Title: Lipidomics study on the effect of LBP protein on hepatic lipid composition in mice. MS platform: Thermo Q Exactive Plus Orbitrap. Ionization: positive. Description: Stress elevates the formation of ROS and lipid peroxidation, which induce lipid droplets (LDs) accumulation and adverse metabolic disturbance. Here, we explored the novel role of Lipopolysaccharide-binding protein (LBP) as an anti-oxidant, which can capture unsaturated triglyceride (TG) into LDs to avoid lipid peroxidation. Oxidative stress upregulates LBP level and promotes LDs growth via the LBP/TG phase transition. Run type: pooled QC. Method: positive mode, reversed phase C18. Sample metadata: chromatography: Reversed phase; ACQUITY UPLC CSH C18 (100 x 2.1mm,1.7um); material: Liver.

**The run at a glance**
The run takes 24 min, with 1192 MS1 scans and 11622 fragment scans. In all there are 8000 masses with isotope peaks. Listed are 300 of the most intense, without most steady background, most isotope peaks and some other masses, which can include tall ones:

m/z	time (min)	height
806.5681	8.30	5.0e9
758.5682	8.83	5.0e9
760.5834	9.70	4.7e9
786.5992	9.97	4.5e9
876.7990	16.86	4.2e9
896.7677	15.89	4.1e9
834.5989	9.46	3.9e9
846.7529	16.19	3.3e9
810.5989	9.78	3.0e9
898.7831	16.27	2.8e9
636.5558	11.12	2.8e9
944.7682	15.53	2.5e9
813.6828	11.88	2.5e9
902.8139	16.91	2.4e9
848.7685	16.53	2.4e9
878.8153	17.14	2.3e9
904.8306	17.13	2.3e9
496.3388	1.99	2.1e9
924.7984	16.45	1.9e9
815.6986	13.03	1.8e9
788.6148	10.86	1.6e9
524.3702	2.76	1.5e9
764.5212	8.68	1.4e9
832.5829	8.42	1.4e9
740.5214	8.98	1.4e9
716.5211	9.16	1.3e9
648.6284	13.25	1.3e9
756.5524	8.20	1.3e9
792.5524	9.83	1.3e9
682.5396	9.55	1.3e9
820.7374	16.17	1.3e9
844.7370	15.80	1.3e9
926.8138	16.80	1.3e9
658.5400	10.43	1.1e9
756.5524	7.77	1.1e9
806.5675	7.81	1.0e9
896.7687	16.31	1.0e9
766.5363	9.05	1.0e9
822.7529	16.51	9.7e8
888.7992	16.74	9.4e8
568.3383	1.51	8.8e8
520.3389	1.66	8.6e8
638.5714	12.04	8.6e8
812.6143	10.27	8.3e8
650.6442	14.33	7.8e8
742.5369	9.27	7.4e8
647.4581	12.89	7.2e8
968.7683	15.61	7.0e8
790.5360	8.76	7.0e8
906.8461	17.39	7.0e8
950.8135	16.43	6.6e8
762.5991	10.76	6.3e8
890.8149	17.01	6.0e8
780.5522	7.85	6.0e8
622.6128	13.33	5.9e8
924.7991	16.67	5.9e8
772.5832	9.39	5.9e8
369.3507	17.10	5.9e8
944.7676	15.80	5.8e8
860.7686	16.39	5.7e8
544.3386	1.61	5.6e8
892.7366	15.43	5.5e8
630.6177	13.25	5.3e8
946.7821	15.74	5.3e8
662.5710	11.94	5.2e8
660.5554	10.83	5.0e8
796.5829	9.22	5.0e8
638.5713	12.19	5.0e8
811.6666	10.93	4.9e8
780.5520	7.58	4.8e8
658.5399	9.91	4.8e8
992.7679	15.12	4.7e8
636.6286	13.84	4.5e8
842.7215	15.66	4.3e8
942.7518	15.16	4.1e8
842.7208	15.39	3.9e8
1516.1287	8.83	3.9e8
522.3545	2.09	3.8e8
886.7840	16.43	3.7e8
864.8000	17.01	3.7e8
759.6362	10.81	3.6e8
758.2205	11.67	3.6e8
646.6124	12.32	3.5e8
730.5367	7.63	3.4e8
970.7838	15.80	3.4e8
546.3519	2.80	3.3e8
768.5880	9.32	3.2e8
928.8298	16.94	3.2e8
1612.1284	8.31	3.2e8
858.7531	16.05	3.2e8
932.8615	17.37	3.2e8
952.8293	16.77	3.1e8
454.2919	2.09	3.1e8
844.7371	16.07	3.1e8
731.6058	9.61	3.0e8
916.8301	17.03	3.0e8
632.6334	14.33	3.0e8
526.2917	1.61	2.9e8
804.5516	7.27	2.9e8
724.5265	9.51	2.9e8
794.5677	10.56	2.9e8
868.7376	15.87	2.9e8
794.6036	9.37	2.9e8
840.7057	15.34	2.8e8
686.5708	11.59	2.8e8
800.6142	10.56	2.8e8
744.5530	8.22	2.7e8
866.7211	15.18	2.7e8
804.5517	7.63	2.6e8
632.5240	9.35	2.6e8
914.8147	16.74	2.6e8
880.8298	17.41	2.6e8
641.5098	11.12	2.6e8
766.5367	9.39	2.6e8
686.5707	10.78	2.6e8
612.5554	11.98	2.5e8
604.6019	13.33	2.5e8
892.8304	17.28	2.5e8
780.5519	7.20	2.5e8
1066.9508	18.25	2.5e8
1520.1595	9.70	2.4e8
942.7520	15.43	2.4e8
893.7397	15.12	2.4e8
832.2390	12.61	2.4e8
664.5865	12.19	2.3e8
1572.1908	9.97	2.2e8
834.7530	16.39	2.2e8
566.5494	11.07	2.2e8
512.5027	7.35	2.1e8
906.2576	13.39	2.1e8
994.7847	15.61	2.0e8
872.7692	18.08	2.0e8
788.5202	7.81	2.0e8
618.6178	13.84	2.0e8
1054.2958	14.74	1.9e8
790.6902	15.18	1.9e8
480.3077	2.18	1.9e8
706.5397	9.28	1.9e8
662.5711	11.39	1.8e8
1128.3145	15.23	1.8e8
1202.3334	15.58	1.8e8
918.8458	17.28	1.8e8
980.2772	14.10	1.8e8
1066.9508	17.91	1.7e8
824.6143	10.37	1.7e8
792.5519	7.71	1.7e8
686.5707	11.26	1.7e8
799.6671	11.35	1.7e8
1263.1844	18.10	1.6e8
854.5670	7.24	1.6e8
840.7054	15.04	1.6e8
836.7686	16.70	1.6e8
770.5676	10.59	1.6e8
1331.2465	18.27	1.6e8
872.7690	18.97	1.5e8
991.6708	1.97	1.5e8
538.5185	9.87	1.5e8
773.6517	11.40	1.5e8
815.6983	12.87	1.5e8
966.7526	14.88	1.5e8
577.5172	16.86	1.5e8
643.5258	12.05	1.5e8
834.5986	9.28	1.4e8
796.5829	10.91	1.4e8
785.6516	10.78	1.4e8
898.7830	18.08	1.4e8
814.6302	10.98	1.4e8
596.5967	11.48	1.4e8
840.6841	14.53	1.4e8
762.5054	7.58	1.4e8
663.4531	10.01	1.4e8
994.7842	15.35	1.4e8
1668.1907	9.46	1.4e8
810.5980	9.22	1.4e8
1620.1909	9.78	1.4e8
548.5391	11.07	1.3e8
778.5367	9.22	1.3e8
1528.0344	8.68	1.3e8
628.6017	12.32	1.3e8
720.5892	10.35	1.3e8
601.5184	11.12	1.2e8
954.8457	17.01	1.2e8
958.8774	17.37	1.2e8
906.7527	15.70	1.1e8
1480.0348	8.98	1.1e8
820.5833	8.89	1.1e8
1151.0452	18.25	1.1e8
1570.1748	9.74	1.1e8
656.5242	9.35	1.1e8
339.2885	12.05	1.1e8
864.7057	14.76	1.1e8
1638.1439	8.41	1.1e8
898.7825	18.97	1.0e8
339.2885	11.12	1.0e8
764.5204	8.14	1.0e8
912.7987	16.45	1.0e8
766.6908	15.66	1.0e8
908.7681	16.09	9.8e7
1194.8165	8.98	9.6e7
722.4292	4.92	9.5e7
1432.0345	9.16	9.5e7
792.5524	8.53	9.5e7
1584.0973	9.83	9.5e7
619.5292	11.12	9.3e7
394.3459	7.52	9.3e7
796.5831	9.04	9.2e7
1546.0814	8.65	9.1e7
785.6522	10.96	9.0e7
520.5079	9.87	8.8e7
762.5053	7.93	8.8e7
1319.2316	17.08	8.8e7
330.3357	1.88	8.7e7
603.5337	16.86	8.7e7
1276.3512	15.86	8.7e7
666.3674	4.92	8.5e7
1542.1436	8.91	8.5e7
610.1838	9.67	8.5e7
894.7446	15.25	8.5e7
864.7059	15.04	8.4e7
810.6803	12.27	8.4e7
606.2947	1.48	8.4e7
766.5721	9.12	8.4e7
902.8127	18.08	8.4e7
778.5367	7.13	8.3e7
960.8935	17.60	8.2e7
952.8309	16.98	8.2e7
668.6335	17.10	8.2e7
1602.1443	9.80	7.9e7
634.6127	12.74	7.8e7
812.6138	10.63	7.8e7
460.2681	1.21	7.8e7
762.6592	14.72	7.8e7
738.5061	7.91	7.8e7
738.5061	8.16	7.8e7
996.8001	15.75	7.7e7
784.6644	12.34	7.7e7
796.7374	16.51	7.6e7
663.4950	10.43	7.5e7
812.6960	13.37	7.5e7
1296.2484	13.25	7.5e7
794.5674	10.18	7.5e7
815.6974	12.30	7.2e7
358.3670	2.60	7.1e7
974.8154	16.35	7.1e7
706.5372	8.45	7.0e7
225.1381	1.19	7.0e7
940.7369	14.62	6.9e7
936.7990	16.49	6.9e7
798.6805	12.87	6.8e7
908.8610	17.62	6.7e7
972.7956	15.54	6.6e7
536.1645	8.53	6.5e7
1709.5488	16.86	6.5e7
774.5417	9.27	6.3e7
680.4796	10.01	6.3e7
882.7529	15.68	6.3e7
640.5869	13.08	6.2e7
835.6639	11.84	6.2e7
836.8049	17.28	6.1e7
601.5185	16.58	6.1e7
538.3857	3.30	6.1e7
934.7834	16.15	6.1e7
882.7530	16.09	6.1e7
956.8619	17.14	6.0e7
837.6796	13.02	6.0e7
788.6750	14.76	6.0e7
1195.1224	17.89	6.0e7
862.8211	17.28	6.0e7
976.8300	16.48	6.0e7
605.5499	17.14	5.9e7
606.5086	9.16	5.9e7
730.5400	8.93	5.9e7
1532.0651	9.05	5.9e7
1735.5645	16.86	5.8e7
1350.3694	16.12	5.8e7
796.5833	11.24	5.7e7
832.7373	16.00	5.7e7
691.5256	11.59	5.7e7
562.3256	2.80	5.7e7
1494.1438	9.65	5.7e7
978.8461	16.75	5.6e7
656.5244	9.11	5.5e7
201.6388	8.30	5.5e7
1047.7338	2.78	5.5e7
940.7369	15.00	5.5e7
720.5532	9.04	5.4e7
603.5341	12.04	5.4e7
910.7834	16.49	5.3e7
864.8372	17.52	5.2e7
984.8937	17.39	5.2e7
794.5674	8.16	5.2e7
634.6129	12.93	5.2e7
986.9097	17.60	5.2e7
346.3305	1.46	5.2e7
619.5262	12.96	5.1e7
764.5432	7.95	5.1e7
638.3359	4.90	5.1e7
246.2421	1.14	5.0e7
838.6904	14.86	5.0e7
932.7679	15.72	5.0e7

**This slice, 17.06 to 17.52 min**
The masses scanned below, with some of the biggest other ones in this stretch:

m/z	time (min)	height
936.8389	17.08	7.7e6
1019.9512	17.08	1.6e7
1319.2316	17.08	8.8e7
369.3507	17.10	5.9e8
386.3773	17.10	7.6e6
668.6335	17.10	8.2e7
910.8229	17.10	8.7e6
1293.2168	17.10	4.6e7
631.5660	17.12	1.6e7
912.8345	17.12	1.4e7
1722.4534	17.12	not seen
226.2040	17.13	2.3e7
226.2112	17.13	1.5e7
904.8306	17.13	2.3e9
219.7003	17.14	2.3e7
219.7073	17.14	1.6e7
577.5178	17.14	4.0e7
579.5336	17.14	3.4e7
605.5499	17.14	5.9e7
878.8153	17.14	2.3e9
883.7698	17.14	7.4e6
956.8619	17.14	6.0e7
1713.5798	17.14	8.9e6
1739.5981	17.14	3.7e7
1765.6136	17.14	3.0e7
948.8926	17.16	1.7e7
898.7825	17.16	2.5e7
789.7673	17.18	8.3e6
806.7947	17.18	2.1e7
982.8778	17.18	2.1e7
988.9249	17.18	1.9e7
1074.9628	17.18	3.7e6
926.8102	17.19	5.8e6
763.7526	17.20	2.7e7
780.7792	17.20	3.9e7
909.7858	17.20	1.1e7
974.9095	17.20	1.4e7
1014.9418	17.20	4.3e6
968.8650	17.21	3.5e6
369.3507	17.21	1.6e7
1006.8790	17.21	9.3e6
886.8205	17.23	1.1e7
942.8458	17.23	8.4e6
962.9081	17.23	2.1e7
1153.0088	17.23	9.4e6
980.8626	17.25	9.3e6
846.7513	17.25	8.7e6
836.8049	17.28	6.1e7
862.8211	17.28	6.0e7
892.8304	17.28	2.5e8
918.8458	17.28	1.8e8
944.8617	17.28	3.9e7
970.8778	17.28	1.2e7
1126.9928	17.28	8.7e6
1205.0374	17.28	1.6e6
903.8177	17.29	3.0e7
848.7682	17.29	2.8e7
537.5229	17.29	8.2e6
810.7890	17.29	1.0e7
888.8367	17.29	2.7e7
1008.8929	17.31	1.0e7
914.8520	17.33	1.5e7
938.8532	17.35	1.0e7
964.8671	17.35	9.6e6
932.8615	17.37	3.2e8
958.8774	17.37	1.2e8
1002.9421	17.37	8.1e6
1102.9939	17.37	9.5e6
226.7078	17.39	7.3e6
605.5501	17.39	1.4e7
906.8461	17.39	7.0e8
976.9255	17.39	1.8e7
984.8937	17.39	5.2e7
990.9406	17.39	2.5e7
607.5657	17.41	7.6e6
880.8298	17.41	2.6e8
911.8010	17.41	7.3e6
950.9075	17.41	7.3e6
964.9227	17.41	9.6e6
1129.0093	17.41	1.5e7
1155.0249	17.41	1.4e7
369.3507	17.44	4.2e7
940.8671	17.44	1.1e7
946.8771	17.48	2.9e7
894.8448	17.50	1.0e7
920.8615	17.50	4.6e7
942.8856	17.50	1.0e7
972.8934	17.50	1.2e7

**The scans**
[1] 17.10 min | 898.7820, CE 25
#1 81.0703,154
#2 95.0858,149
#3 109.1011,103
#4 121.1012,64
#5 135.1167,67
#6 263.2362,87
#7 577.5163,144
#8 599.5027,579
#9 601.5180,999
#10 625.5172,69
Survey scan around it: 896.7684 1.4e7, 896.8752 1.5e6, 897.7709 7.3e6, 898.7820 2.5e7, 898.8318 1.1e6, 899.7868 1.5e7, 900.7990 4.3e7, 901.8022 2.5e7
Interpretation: triacylglycerol; TG 54:5; C57H100O6; [M+NH4]+. Sum composition; the individual chains are not resolved.
Fragment ions:
  m/z 81.0703 C6H9+
  m/z 95.0858 C7H11+
  m/z 109.1011 C8H13+
  m/z 121.1012 C9H13+
  m/z 135.1167 C10H15+
  m/z 599.5027 C39H67O4+
  m/z 601.5180 C39H69O4+

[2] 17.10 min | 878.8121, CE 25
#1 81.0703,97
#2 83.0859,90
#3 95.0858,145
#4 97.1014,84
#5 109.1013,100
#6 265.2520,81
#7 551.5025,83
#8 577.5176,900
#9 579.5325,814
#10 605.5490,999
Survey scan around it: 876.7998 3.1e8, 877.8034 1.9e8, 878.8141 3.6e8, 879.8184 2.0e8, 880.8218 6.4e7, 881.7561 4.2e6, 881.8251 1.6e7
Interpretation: Level 3: TG 52:1 | C55H104O6 | [M+NH4]+. Sum composition; the individual chains are not resolved.
Fragment ions:
  m/z 81.0703 C6H9+
  m/z 83.0859 C6H11+
  m/z 95.0858 C7H11+
  m/z 97.1014 C7H13+
  m/z 109.1013 C8H13+
  m/z 265.2520 C18H33O+
  m/z 551.5025 C35H67O4+
  m/z 577.5176 C37H69O4+
  m/z 605.5490 C39H73O4+

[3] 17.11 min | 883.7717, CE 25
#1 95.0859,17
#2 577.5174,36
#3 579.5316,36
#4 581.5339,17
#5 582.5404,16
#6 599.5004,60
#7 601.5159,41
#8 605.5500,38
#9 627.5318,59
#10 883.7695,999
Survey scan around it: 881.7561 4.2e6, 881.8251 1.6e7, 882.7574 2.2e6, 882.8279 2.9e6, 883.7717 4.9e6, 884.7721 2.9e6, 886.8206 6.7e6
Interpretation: Appears at about the same time as scan 2, and the two masses fit one molecule, C55H104O6, as [M+NH4]+ there and [M+Na]+ here. The ion is then C55H104NaO6+.
Fragment ions:
  m/z 95.0859 C7H11+
  m/z 577.5174 C35H70NaO4+
  m/z 579.5316 C35H72NaO4+
  m/z 599.5004 C37H68NaO4+
  m/z 601.5159 C37H70NaO4+
  m/z 627.5318 C39H72NaO4+
  m/z 883.7695 C55H104NaO6+ (precursor)

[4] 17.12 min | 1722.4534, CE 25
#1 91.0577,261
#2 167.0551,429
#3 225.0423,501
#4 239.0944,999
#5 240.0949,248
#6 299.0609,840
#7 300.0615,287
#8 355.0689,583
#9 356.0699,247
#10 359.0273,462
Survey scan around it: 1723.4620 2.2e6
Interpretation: Likely siloxane background ion. (p = 0.95)

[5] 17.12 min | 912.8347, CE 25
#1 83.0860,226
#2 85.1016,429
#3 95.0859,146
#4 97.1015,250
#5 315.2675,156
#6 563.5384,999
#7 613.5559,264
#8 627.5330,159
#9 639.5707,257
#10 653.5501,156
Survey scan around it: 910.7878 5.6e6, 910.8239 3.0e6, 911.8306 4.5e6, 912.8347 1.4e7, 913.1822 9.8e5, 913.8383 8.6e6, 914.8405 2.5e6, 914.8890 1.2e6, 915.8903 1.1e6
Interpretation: Likely formula C59H106O5 ([M+NH4]+, ion C59H110NO5+). (p = 0.98). Likely class: Glycerolipids.
Fragment ions:
  m/z 83.0860 C6H11+
  m/z 85.1016 C6H13+
  m/z 95.0859 C7H11+
  m/z 97.1015 C7H13+
  m/z 315.2675 C22H35O+
  m/z 563.5384 C37H71O3+
  m/z 613.5559 C41H73O3+
  m/z 627.5330 C41H71O4+
  m/z 639.5707 C43H75O3+

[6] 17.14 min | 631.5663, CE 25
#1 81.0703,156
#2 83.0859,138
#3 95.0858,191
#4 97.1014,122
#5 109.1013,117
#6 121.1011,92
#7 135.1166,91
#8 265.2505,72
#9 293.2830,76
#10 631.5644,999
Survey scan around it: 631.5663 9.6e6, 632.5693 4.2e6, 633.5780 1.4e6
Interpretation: Ion formula C41H75O4+; adduct and structure open. (p = 0.95). Likely class: Glycerolipids.
Fragment ions:
  m/z 81.0703 C6H9+
  m/z 83.0859 C6H11+
  m/z 95.0858 C7H11+
  m/z 97.1014 C7H13+
  m/z 109.1013 C8H13+
  m/z 121.1011 C9H13+
  m/z 135.1166 C10H15+
  m/z 631.5644 C41H75O4+ (precursor)

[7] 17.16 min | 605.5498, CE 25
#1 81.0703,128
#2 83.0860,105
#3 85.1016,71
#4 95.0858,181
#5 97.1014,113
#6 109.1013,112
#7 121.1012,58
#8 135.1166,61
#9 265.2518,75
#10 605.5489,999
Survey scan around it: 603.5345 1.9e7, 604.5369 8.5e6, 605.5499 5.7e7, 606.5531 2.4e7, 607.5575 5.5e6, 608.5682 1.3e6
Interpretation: Elutes with scan 2, which has this ion among its fragments, so it may be a piece formed before the scan. Without that clue: Ion formula C39H73O4+; adduct and structure open. (p = 1.00). Likely class: Glycerolipids.
Fragment ions:
  m/z 81.0703 C6H9+
  m/z 83.0860 C6H11+
  m/z 85.1016 C6H13+
  m/z 95.0858 C7H11+
  m/z 97.1014 C7H13+
  m/z 109.1013 C8H13+
  m/z 121.1012 C9H13+
  m/z 135.1166 C10H15+
  m/z 605.5489 C39H73O4+ (precursor)

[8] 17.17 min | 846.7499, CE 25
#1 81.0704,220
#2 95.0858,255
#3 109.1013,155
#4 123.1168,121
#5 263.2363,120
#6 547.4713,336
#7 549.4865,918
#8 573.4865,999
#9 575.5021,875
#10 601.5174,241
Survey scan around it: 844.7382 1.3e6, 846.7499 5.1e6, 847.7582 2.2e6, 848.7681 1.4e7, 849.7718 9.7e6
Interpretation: Level 3: TG 50:3 | C53H96O6 | [M+NH4]+. Sum composition; the individual chains are not resolved.
Fragment ions:
  m/z 81.0704 C6H9+
  m/z 95.0858 C7H11+
  m/z 109.1013 C8H13+
  m/z 123.1168 C9H15+
  m/z 263.2363 C18H31O+
  m/z 547.4713 C35H63O4+
  m/z 549.4865 C35H65O4+
  m/z 573.4865 C37H65O4+
  m/z 575.5021 C37H67O4+
  m/z 601.5174 C39H69O4+

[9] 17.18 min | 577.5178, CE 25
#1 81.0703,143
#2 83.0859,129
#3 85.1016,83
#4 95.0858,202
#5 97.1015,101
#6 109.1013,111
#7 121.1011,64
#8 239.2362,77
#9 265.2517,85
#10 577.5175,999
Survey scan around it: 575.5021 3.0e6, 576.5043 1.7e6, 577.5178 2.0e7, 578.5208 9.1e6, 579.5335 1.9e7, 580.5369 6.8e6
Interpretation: Elutes with scan 2, which has this ion among its fragments, so it may be a piece broken off in the ion source. Going by this scan only: Ion formula C37H69O4+; adduct and structure open. (p = 1.00). Likely class: Glycerolipids.
Fragment ions:
  m/z 81.0703 C6H9+
  m/z 83.0859 C6H11+
  m/z 85.1016 C6H13+
  m/z 95.0858 C7H11+
  m/z 97.1015 C7H13+
  m/z 109.1013 C8H13+
  m/z 121.1011 C9H13+
  m/z 577.5175 C37H69O4+ (precursor)

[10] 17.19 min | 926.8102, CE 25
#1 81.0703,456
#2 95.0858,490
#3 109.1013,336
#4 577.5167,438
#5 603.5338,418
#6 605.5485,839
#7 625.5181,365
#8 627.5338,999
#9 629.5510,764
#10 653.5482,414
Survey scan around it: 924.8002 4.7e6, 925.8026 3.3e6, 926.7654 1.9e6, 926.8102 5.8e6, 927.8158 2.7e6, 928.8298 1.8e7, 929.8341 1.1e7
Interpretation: Level 3: TG 56:5 | C59H104O6 | [M+NH4]+.
Fragment ions:
  m/z 81.0703 C6H9+
  m/z 95.0858 C7H11+
  m/z 109.1013 C8H13+
  m/z 603.5338 C39H71O4+
  m/z 625.5181 C41H69O4+
  m/z 627.5338 C41H71O4+
  m/z 629.5510 C41H73O4+

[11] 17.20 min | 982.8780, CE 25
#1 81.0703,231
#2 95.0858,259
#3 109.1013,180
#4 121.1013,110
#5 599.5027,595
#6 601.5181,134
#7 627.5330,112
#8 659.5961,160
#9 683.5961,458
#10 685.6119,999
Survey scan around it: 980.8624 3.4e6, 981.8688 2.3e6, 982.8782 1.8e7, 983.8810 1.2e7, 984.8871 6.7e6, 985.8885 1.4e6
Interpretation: [M+NH4]+ of TG 60:5, C63H112O6 (rule-based lipid annotation).
Fragment ions:
  m/z 81.0703 C6H9+
  m/z 95.0858 C7H11+
  m/z 109.1013 C8H13+
  m/z 121.1013 C9H13+
  m/z 599.5027 C39H67O4+
  m/z 601.5181 C39H69O4+
  m/z 627.5330 C41H71O4+
  m/z 659.5961 C43H79O4+
  m/z 683.5961 C45H79O4+
  m/z 685.6119 C45H81O4+

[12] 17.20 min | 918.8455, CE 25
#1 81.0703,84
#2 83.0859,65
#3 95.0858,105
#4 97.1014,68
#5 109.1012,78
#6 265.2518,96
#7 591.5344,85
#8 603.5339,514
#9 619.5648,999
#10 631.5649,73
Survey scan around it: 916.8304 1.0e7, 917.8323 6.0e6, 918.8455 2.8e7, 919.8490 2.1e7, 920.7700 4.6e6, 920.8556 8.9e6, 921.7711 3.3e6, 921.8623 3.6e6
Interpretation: triacylglycerol; TG 55:2; C58H108O6; [M+NH4]+.
Fragment ions:
  m/z 81.0703 C6H9+
  m/z 83.0859 C6H11+
  m/z 95.0858 C7H11+
  m/z 97.1014 C7H13+
  m/z 109.1012 C8H13+
  m/z 591.5344 C38H71O4+
  m/z 603.5339 C39H71O4+
  m/z 619.5648 C40H75O4+
  m/z 631.5649 C41H75O4+

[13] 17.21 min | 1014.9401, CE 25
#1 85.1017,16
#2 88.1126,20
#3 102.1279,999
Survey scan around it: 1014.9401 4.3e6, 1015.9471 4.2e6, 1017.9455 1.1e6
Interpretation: Ion formula C65H124NO6+; adduct and structure open. (p = 0.91) Likely class: Glycerolipids.

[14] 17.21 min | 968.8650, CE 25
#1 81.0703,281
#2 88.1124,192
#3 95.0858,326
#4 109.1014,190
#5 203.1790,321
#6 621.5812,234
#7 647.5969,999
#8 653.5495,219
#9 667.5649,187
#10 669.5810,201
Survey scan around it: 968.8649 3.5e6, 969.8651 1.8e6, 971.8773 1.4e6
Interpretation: Likely formula C62H110O6 ([M+NH4]+, ion C62H114NO6+). (p = 0.97). Likely class: Glycerolipids.
Fragment ions:
  m/z 81.0703 C6H9+
  m/z 95.0858 C7H11+
  m/z 109.1014 C8H13+
  m/z 203.1790 C15H23+
  m/z 621.5812 C40H77O4+
  m/z 647.5969 C42H79O4+
  m/z 653.5495 C43H73O4+
  m/z 667.5649 C44H75O4+
  m/z 669.5810 C44H77O4+

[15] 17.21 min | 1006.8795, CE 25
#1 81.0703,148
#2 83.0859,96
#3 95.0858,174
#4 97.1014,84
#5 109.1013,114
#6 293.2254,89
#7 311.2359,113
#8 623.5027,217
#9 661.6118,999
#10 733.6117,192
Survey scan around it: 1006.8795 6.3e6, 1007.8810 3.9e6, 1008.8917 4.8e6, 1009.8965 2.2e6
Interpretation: [M+NH4]+ of TG 62:7, C65H112O6 (rule-based lipid annotation).
Fragment ions:
  m/z 81.0703 C6H9+
  m/z 83.0859 C6H11+
  m/z 95.0858 C7H11+
  m/z 97.1014 C7H13+
  m/z 109.1013 C8H13+
  m/z 623.5027 C41H67O4+
  m/z 661.6118 C43H81O4+
  m/z 733.6117 C49H81O4+

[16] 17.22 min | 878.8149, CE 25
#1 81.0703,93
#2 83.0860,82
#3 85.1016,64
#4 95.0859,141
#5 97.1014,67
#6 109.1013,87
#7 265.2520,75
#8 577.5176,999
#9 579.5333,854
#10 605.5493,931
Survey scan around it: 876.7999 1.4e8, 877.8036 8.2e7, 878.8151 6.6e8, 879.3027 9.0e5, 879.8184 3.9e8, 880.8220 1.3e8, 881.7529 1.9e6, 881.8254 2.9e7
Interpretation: Level 3: TG 52:1 | C55H104O6 | [M+NH4]+. Only the total of carbons and double bonds is known.
Fragment ions:
  m/z 81.0703 C6H9+
  m/z 83.0860 C6H11+
  m/z 85.1016 C6H13+
  m/z 95.0859 C7H11+
  m/z 97.1014 C7H13+
  m/z 109.1013 C8H13+
  m/z 265.2520 C18H33O+
  m/z 577.5176 C37H69O4+
  m/z 579.5333 C37H71O4+
  m/z 605.5493 C39H73O4+

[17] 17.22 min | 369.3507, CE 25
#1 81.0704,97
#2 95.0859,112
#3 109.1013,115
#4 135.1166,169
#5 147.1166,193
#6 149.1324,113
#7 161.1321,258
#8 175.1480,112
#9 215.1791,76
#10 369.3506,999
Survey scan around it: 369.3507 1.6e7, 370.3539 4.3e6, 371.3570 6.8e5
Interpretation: Ion formula C27H45+; adduct and structure open. (p = 1.00). Likely class: Steroids and steroid derivatives.
Fragment ions:
  m/z 81.0704 C6H9+
  m/z 95.0859 C7H11+
  m/z 109.1013 C8H13+
  m/z 135.1166 C10H15+
  m/z 147.1166 C11H15+
  m/z 149.1324 C11H17+
  m/z 161.1321 C12H17+
  m/z 175.1480 C13H19+
  m/z 215.1791 C16H23+
  m/z 369.3506 C27H45+ (precursor)

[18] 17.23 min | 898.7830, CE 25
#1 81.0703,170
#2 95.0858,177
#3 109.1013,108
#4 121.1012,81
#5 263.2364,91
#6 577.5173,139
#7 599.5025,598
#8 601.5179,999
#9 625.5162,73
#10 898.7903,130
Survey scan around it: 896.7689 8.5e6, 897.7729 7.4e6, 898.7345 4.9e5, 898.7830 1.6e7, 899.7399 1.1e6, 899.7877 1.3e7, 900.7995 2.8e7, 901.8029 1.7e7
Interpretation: triacylglycerol; TG 54:5; C57H100O6; [M+NH4]+.
Fragment ions:
  m/z 81.0703 C6H9+
  m/z 95.0858 C7H11+
  m/z 109.1013 C8H13+
  m/z 121.1012 C9H13+
  m/z 263.2364 C18H31O+
  m/z 599.5025 C39H67O4+
  m/z 601.5179 C39H69O4+
  m/z 898.7903 C57H104NO6+ (precursor)

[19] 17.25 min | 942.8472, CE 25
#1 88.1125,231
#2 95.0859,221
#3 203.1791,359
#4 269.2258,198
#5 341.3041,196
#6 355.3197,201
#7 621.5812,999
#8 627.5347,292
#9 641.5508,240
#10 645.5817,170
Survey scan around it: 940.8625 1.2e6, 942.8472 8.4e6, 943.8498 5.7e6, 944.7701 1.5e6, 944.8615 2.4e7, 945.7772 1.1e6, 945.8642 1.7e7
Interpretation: Ion formula C60H112NO6+; adduct and structure open. (p = 0.97). Likely class: Glycerolipids.
Fragment ions:
  m/z 95.0859 C7H11+
  m/z 203.1791 C15H23+
  m/z 269.2258 C20H29+
  m/z 341.3041 C21H41O3+
  m/z 355.3197 C22H43O3+
  m/z 621.5812 C40H77O4+
  m/z 627.5347 C41H71O4+
  m/z 641.5508 C42H73O4+
  m/z 645.5817 C42H77O4+

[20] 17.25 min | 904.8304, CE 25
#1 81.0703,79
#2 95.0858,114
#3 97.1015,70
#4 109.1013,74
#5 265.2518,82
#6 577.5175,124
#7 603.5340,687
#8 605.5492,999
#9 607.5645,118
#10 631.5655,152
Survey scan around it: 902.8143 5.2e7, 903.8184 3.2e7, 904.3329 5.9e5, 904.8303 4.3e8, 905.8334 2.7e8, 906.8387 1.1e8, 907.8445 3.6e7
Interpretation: Lipid: TG 54:2 (C57H106O6, [M+NH4]+). Only the total of carbons and double bonds is known.
Fragment ions:
  m/z 81.0703 C6H9+
  m/z 95.0858 C7H11+
  m/z 97.1015 C7H13+
  m/z 109.1013 C8H13+
  m/z 577.5175 C37H69O4+
  m/z 603.5340 C39H71O4+
  m/z 605.5492 C39H73O4+
  m/z 607.5645 C39H75O4+
  m/z 631.5655 C41H75O4+

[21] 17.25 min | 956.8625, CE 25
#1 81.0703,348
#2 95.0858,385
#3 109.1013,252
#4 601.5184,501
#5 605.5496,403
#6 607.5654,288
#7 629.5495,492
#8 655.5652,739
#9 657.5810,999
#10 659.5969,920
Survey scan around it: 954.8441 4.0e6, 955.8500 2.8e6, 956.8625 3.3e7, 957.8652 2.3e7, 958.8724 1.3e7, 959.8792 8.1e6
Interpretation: Level 3: TG 58:4 | C61H110O6 | [M+NH4]+. Sum composition; the individual chains are not resolved.
Fragment ions:
  m/z 81.0703 C6H9+
  m/z 95.0858 C7H11+
  m/z 109.1013 C8H13+
  m/z 601.5184 C39H69O4+
  m/z 605.5496 C39H73O4+
  m/z 607.5654 C39H75O4+
  m/z 629.5495 C41H73O4+
  m/z 655.5652 C43H75O4+
  m/z 657.5810 C43H77O4+
  m/z 659.5969 C43H79O4+

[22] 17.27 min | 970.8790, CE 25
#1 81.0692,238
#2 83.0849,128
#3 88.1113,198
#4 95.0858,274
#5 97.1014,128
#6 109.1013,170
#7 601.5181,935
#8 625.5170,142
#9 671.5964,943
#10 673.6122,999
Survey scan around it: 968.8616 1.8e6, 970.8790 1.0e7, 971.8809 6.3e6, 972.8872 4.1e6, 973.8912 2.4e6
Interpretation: Best ion formula, uncertain: C62H116NO6+.
Fragment ions:
  m/z 81.0692 C6H9+
  m/z 83.0849 C6H11+
  m/z 95.0858 C7H11+
  m/z 97.1014 C7H13+
  m/z 109.1013 C8H13+
  m/z 601.5181 C39H69O4+
  m/z 671.5964 C44H79O4+
  m/z 673.6122 C44H81O4+

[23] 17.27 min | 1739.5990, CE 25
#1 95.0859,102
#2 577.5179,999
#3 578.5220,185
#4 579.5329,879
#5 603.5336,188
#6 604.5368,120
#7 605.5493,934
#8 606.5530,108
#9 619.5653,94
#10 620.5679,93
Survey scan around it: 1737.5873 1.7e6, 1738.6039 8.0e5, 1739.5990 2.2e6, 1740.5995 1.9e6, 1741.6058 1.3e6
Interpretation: Appears at about the same time as scan 2, and the two masses fit one molecule, C55H104O6, as [M+NH4]+ there and [2M+NH4]+ here. The ion is then C110H212NO12+.

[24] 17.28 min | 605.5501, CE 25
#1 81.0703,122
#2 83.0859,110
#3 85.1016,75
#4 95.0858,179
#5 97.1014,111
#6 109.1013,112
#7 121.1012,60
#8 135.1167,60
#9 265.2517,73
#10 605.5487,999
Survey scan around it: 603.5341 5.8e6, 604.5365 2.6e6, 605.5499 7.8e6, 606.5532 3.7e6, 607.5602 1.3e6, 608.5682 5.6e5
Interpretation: Comes out with scan 2, which has this ion among its fragments, so it may be a piece formed before the scan. From this scan alone: Ion formula C39H73O4+; adduct and structure open. (p = 1.00). Likely class: Glycerolipids.
Fragment ions:
  m/z 81.0703 C6H9+
  m/z 83.0859 C6H11+
  m/z 85.1016 C6H13+
  m/z 95.0858 C7H11+
  m/z 97.1014 C7H13+
  m/z 109.1013 C8H13+
  m/z 121.1012 C9H13+
  m/z 135.1167 C10H15+
  m/z 605.5487 C39H73O4+ (precursor)

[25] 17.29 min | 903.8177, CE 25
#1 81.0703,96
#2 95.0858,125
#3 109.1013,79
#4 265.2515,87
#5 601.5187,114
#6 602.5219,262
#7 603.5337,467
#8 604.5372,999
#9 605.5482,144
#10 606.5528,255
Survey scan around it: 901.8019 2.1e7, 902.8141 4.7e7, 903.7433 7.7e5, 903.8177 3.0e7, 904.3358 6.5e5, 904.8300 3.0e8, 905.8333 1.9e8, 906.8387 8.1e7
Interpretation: Ion formula C57H108NO6+; adduct and structure open. The selected precursor is its M+1 isotope peak.

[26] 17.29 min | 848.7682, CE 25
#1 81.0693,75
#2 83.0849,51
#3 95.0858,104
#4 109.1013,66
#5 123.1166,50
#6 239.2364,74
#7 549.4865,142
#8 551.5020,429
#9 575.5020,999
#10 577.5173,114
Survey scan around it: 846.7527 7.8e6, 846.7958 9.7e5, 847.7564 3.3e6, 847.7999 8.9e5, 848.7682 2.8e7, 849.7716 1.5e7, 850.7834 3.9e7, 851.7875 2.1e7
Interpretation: Level 3: TG 50:2 | C53H98O6 | [M+NH4]+.
Fragment ions:
  m/z 81.0693 C6H9+
  m/z 83.0849 C6H11+
  m/z 95.0858 C7H11+
  m/z 109.1013 C8H13+
  m/z 123.1166 C9H15+
  m/z 239.2364 C16H31O+
  m/z 549.4865 C35H65O4+
  m/z 551.5020 C35H67O4+
  m/z 575.5020 C37H67O4+

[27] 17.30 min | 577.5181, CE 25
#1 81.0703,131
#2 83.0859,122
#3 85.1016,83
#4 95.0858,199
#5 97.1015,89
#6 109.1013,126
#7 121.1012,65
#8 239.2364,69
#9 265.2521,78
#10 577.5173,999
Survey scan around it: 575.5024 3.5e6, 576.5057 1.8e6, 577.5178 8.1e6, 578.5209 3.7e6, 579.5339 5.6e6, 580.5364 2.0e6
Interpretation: Elutes with scan 2, which has this ion among its fragments, so it may be a piece formed before the scan. From this scan alone: Ion formula C37H69O4+; adduct and structure open. (p = 1.00). Likely class: Glycerolipids.
Fragment ions:
  m/z 81.0703 C6H9+
  m/z 83.0859 C6H11+
  m/z 85.1016 C6H13+
  m/z 95.0858 C7H11+
  m/z 97.1015 C7H13+
  m/z 109.1013 C8H13+
  m/z 121.1012 C9H13+
  m/z 239.2364 C16H31O+
  m/z 265.2521 C18H33O+
  m/z 577.5173 C37H69O4+ (precursor)

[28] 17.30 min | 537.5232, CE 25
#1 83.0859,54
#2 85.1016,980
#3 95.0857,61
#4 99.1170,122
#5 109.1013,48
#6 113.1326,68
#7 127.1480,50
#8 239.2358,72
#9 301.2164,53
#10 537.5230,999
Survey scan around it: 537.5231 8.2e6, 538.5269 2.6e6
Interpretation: Ranked ion formulas (unconfirmed): C35H69O3+ 0.83. Top candidate: [M+H]+ of C35H68O3. Assuming C35H69O3+: fragment formulas: 127.1480 C9H19+, 113.1326 C8H17+, 109.1013 C8H13+, 99.1170 C7H15+, 95.0857 C7H11+, 85.1016 C6H13+, 83.0859 C6H11+.

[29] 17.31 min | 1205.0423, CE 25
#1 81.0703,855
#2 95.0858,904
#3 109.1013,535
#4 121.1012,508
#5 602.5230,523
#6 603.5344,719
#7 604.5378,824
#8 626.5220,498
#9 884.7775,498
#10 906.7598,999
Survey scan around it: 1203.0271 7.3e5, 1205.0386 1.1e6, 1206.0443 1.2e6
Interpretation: By mass alone: 121.1012 C9H13+, 109.1013 C8H13+, 95.0858 C7H11+, 81.0703 C6H9+.

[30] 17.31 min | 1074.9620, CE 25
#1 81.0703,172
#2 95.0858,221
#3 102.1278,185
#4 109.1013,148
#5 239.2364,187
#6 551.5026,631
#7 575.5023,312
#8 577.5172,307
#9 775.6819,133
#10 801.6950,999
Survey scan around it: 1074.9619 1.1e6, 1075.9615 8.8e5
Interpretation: By mass alone: 109.1013 C8H13+, 102.1278 C6H16N+, 95.0858 C7H11+, 81.0703 C6H9+.

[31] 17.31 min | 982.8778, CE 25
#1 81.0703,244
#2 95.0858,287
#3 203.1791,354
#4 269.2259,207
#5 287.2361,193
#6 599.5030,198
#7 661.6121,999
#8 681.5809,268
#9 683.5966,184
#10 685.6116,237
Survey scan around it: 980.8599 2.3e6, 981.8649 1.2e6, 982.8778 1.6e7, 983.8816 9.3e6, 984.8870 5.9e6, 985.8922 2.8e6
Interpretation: Ion formula C63H116NO6+; adduct and structure open. (p = 0.99). Likely class: Glycerolipids.
Fragment ions:
  m/z 81.0703 C6H9+
  m/z 95.0858 C7H11+
  m/z 203.1791 C15H23+
  m/z 269.2259 C20H29+
  m/z 599.5030 C39H67O4+
  m/z 661.6121 C43H81O4+
  m/z 681.5809 C45H77O4+
  m/z 683.5966 C45H79O4+
  m/z 685.6116 C45H81O4+

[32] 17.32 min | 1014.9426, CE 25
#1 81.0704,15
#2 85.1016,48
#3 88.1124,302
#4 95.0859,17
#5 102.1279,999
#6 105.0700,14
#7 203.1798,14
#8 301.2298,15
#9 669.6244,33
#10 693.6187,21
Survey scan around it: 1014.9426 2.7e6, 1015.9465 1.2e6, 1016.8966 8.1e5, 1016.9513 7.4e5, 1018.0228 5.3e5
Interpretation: Ion formula C65H124NO6+; adduct and structure open. (p = 0.91). Likely class: Glycerolipids.
Fragment ions:
  m/z 85.1016 C6H13+

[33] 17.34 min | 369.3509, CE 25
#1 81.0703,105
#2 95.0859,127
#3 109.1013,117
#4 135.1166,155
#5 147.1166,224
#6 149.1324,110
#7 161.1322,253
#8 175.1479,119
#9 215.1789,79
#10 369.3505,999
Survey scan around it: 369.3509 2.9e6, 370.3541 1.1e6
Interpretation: Ion formula C27H45+; adduct and structure open. (p = 1.00). Likely class: Steroids and steroid derivatives.
Fragment ions:
  m/z 81.0703 C6H9+
  m/z 95.0859 C7H11+
  m/z 109.1013 C8H13+
  m/z 135.1166 C10H15+
  m/z 147.1166 C11H15+
  m/z 149.1324 C11H17+
  m/z 161.1322 C12H17+
  m/z 175.1479 C13H19+
  m/z 215.1789 C16H23+
  m/z 369.3505 C27H45+ (precursor)

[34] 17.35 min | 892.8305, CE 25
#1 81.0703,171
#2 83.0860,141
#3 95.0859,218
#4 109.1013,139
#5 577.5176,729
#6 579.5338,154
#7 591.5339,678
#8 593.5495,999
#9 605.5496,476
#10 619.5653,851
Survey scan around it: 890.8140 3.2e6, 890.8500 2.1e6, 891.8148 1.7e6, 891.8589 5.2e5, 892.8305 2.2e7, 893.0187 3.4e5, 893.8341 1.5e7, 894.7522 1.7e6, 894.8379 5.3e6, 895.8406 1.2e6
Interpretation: Lipid: TG 53:1 (C56H106O6, [M+NH4]+). Only the total of carbons and double bonds is known.
Fragment ions:
  m/z 81.0703 C6H9+
  m/z 83.0860 C6H11+
  m/z 95.0859 C7H11+
  m/z 109.1013 C8H13+
  m/z 577.5176 C37H69O4+
  m/z 579.5338 C37H71O4+
  m/z 591.5339 C38H71O4+
  m/z 593.5495 C38H73O4+
  m/z 605.5496 C39H73O4+
  m/z 619.5653 C40H75O4+

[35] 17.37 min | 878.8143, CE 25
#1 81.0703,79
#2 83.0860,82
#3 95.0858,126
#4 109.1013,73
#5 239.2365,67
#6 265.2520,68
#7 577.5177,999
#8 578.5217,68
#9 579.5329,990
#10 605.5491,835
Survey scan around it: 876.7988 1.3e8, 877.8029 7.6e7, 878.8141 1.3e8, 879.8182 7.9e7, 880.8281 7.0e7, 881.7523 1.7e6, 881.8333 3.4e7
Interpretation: [M+NH4]+ of TG 52:1, C55H104O6 (rule-based lipid annotation). Only the total of carbons and double bonds is known.
Fragment ions:
  m/z 81.0703 C6H9+
  m/z 83.0860 C6H11+
  m/z 95.0858 C7H11+
  m/z 109.1013 C8H13+
  m/z 239.2365 C16H31O+
  m/z 265.2520 C18H33O+
  m/z 577.5177 C37H69O4+
  m/z 605.5491 C39H73O4+

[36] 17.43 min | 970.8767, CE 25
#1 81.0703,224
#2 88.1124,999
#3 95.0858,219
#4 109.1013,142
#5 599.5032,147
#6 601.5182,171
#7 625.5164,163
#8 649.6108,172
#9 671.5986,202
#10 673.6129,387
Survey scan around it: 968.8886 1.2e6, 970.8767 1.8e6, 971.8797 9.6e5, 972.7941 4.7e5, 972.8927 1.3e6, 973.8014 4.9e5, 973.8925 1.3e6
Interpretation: Ion formula C62H116NO6+; adduct and structure open. (p = 1.00). Likely class: Glycerolipids.
Fragment ions:
  m/z 81.0703 C6H9+
  m/z 95.0858 C7H11+
  m/z 109.1013 C8H13+
  m/z 599.5032 C39H67O4+
  m/z 601.5182 C39H69O4+
  m/z 671.5986 C44H79O4+
  m/z 673.6129 C44H81O4+

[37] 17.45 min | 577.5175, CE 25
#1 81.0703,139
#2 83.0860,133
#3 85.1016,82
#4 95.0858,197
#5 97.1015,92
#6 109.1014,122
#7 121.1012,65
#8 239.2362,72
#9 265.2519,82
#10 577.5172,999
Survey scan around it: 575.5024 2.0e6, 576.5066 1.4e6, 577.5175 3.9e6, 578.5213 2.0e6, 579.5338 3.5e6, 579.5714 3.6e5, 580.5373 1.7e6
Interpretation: This mass peaks at the same time as that of scan 2, which has this ion among its fragments, so it may be a piece broken off in the ion source. Going by this scan only: Ion formula C37H69O4+; adduct and structure open. (p = 1.00). Likely class: Glycerolipids.
Fragment ions:
  m/z 81.0703 C6H9+
  m/z 83.0860 C6H11+
  m/z 85.1016 C6H13+
  m/z 95.0858 C7H11+
  m/z 97.1015 C7H13+
  m/z 109.1014 C8H13+
  m/z 121.1012 C9H13+
  m/z 265.2519 C18H33O+
  m/z 577.5172 C37H69O4+ (precursor)

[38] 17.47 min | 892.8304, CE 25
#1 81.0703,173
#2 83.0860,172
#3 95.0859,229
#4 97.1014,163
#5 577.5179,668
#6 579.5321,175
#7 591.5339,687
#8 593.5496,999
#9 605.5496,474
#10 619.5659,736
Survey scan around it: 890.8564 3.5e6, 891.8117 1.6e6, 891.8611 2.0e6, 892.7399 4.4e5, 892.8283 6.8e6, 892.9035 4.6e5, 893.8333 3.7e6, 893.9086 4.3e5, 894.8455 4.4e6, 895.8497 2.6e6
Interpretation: Ion formula C56H110NO6+; adduct and structure open. (p = 1.00). Likely class: Glycerolipids.
Fragment ions:
  m/z 81.0703 C6H9+
  m/z 83.0860 C6H11+
  m/z 95.0859 C7H11+
  m/z 97.1014 C7H13+
  m/z 577.5179 C37H69O4+
  m/z 591.5339 C38H71O4+
  m/z 593.5496 C38H73O4+
  m/z 605.5496 C39H73O4+
  m/z 619.5659 C40H75O4+

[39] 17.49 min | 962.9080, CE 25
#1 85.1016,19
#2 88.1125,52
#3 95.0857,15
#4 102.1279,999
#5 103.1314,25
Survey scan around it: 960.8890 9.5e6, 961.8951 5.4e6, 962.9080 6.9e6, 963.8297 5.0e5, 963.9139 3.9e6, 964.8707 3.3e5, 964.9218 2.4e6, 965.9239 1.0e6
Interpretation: Best ion formula, uncertain: C61H120NO6+. (p = 0.85)

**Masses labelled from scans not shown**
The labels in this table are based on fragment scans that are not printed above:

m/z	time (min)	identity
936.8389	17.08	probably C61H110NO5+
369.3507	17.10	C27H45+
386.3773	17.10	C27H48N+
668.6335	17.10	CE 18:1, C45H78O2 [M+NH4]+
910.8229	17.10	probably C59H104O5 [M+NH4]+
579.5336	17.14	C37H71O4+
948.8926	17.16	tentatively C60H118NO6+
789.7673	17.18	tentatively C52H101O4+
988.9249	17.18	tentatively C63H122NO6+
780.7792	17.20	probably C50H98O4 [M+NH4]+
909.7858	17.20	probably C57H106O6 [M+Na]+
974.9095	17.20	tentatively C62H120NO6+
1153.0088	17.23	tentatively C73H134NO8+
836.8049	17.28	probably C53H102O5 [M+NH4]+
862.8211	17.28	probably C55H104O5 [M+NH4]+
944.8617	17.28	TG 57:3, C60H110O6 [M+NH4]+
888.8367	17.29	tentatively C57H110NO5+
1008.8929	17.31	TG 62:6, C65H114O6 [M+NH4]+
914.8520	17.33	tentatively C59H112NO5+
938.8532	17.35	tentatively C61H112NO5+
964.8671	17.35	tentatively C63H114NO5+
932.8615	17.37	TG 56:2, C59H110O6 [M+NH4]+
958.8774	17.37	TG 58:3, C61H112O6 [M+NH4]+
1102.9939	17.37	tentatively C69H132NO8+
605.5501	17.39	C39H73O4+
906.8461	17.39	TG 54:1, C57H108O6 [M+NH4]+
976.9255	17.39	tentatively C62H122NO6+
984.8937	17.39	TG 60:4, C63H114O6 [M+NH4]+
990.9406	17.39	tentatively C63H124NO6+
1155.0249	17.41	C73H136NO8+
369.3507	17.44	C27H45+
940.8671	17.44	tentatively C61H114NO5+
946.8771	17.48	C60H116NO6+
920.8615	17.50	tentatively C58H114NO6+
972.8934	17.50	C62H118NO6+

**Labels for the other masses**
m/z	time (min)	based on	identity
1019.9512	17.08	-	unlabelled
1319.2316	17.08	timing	probably [2M+NH4]+ of the molecule that gives 668.6335 (CE 18:1)
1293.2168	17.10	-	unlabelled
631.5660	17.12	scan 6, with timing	C41H75O4+, probably an in-source fragment of the molecule that gives 904.8306 (TG 54:2)
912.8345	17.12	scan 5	probably C59H106O5 [M+NH4]+
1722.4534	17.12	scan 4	probably a siloxane background ion (not in the survey scan, so doubtful)
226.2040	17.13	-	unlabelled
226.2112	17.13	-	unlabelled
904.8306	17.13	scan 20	TG 54:2, C57H106O6 [M+NH4]+
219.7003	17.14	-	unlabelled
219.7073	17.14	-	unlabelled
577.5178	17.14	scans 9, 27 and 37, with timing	C37H69O4+, probably an in-source fragment of the molecule that gives 878.8153 (TG 52:1)
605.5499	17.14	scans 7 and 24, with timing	C39H73O4+, probably an in-source fragment of the molecule that gives 878.8153 (TG 52:1)
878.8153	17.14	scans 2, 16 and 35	TG 52:1, C55H104O6 [M+NH4]+
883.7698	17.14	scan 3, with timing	probably [M+Na]+ of the molecule that gives 878.8153 (TG 52:1)
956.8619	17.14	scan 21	TG 58:4, C61H110O6 [M+NH4]+
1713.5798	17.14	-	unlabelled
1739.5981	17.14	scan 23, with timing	probably [2M+NH4]+ of the molecule that gives 878.8153 (TG 52:1)
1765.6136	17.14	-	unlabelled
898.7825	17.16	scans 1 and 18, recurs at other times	TG 54:5, C57H100O6 [M+NH4]+ (perhaps background, or a peak's tail)
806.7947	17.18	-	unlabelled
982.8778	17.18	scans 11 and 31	TG 60:5, C63H112O6 [M+NH4]+
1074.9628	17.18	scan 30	unlabelled
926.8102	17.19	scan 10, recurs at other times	TG 56:5, C59H104O6 [M+NH4]+ (perhaps background, or a peak's tail)
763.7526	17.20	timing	probably [M+H]+ of the molecule that gives 780.7792 (C50H98O4)
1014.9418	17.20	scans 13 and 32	C65H124NO6+
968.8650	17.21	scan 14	probably C62H110O6 [M+NH4]+
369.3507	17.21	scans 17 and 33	C27H45+
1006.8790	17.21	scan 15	TG 62:7, C65H112O6 [M+NH4]+
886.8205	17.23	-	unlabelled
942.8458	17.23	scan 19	C60H112NO6+
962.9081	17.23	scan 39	tentatively C61H120NO6+
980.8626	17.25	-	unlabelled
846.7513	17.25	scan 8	TG 50:3, C53H96O6 [M+NH4]+
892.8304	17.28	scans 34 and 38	TG 53:1, C56H106O6 [M+NH4]+
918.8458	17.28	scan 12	TG 55:2, C58H108O6 [M+NH4]+
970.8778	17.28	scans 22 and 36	tentatively C62H116NO6+
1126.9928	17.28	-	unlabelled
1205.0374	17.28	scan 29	unlabelled
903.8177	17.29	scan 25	perhaps an isotope peak of C57H108NO6+
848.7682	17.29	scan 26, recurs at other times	TG 50:2, C53H98O6 [M+NH4]+ (perhaps background, or a peak's tail)
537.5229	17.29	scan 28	unlabelled
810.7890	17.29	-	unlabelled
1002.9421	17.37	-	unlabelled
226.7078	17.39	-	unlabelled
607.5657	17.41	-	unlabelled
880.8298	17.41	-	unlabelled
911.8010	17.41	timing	probably [M+Na]+ of the molecule that gives 906.8461 (TG 54:1)
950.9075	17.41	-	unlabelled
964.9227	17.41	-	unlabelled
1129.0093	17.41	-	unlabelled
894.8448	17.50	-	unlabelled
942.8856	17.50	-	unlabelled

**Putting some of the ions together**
- At 17.10 min, 2 masses probably come from one molecule, CE 18:1 (C45H78O2): 668.6335 [M+NH4]+ and 1319.2316 [2M+NH4]+.
- At 17.13 min, 2 masses probably come from one molecule, TG 54:2 (C57H106O6): 904.8306 [M+NH4]+ and 631.5660 fragment.
- At 17.14 min, 5 masses probably come from one molecule, TG 52:1 (C55H104O6): 878.8153 [M+NH4]+, 883.7698 [M+Na]+, 1739.5981 [2M+NH4]+, 577.5178 fragment and 605.5499 fragment.
- At 17.20 min, 2 masses probably come from one molecule, C50H98O4: 780.7792 [M+NH4]+ and 763.7526 [M+H]+.
- At 17.39 min, 2 masses probably come from one molecule, TG 54:1 (C57H108O6): 906.8461 [M+NH4]+ and 911.8010 [M+Na]+.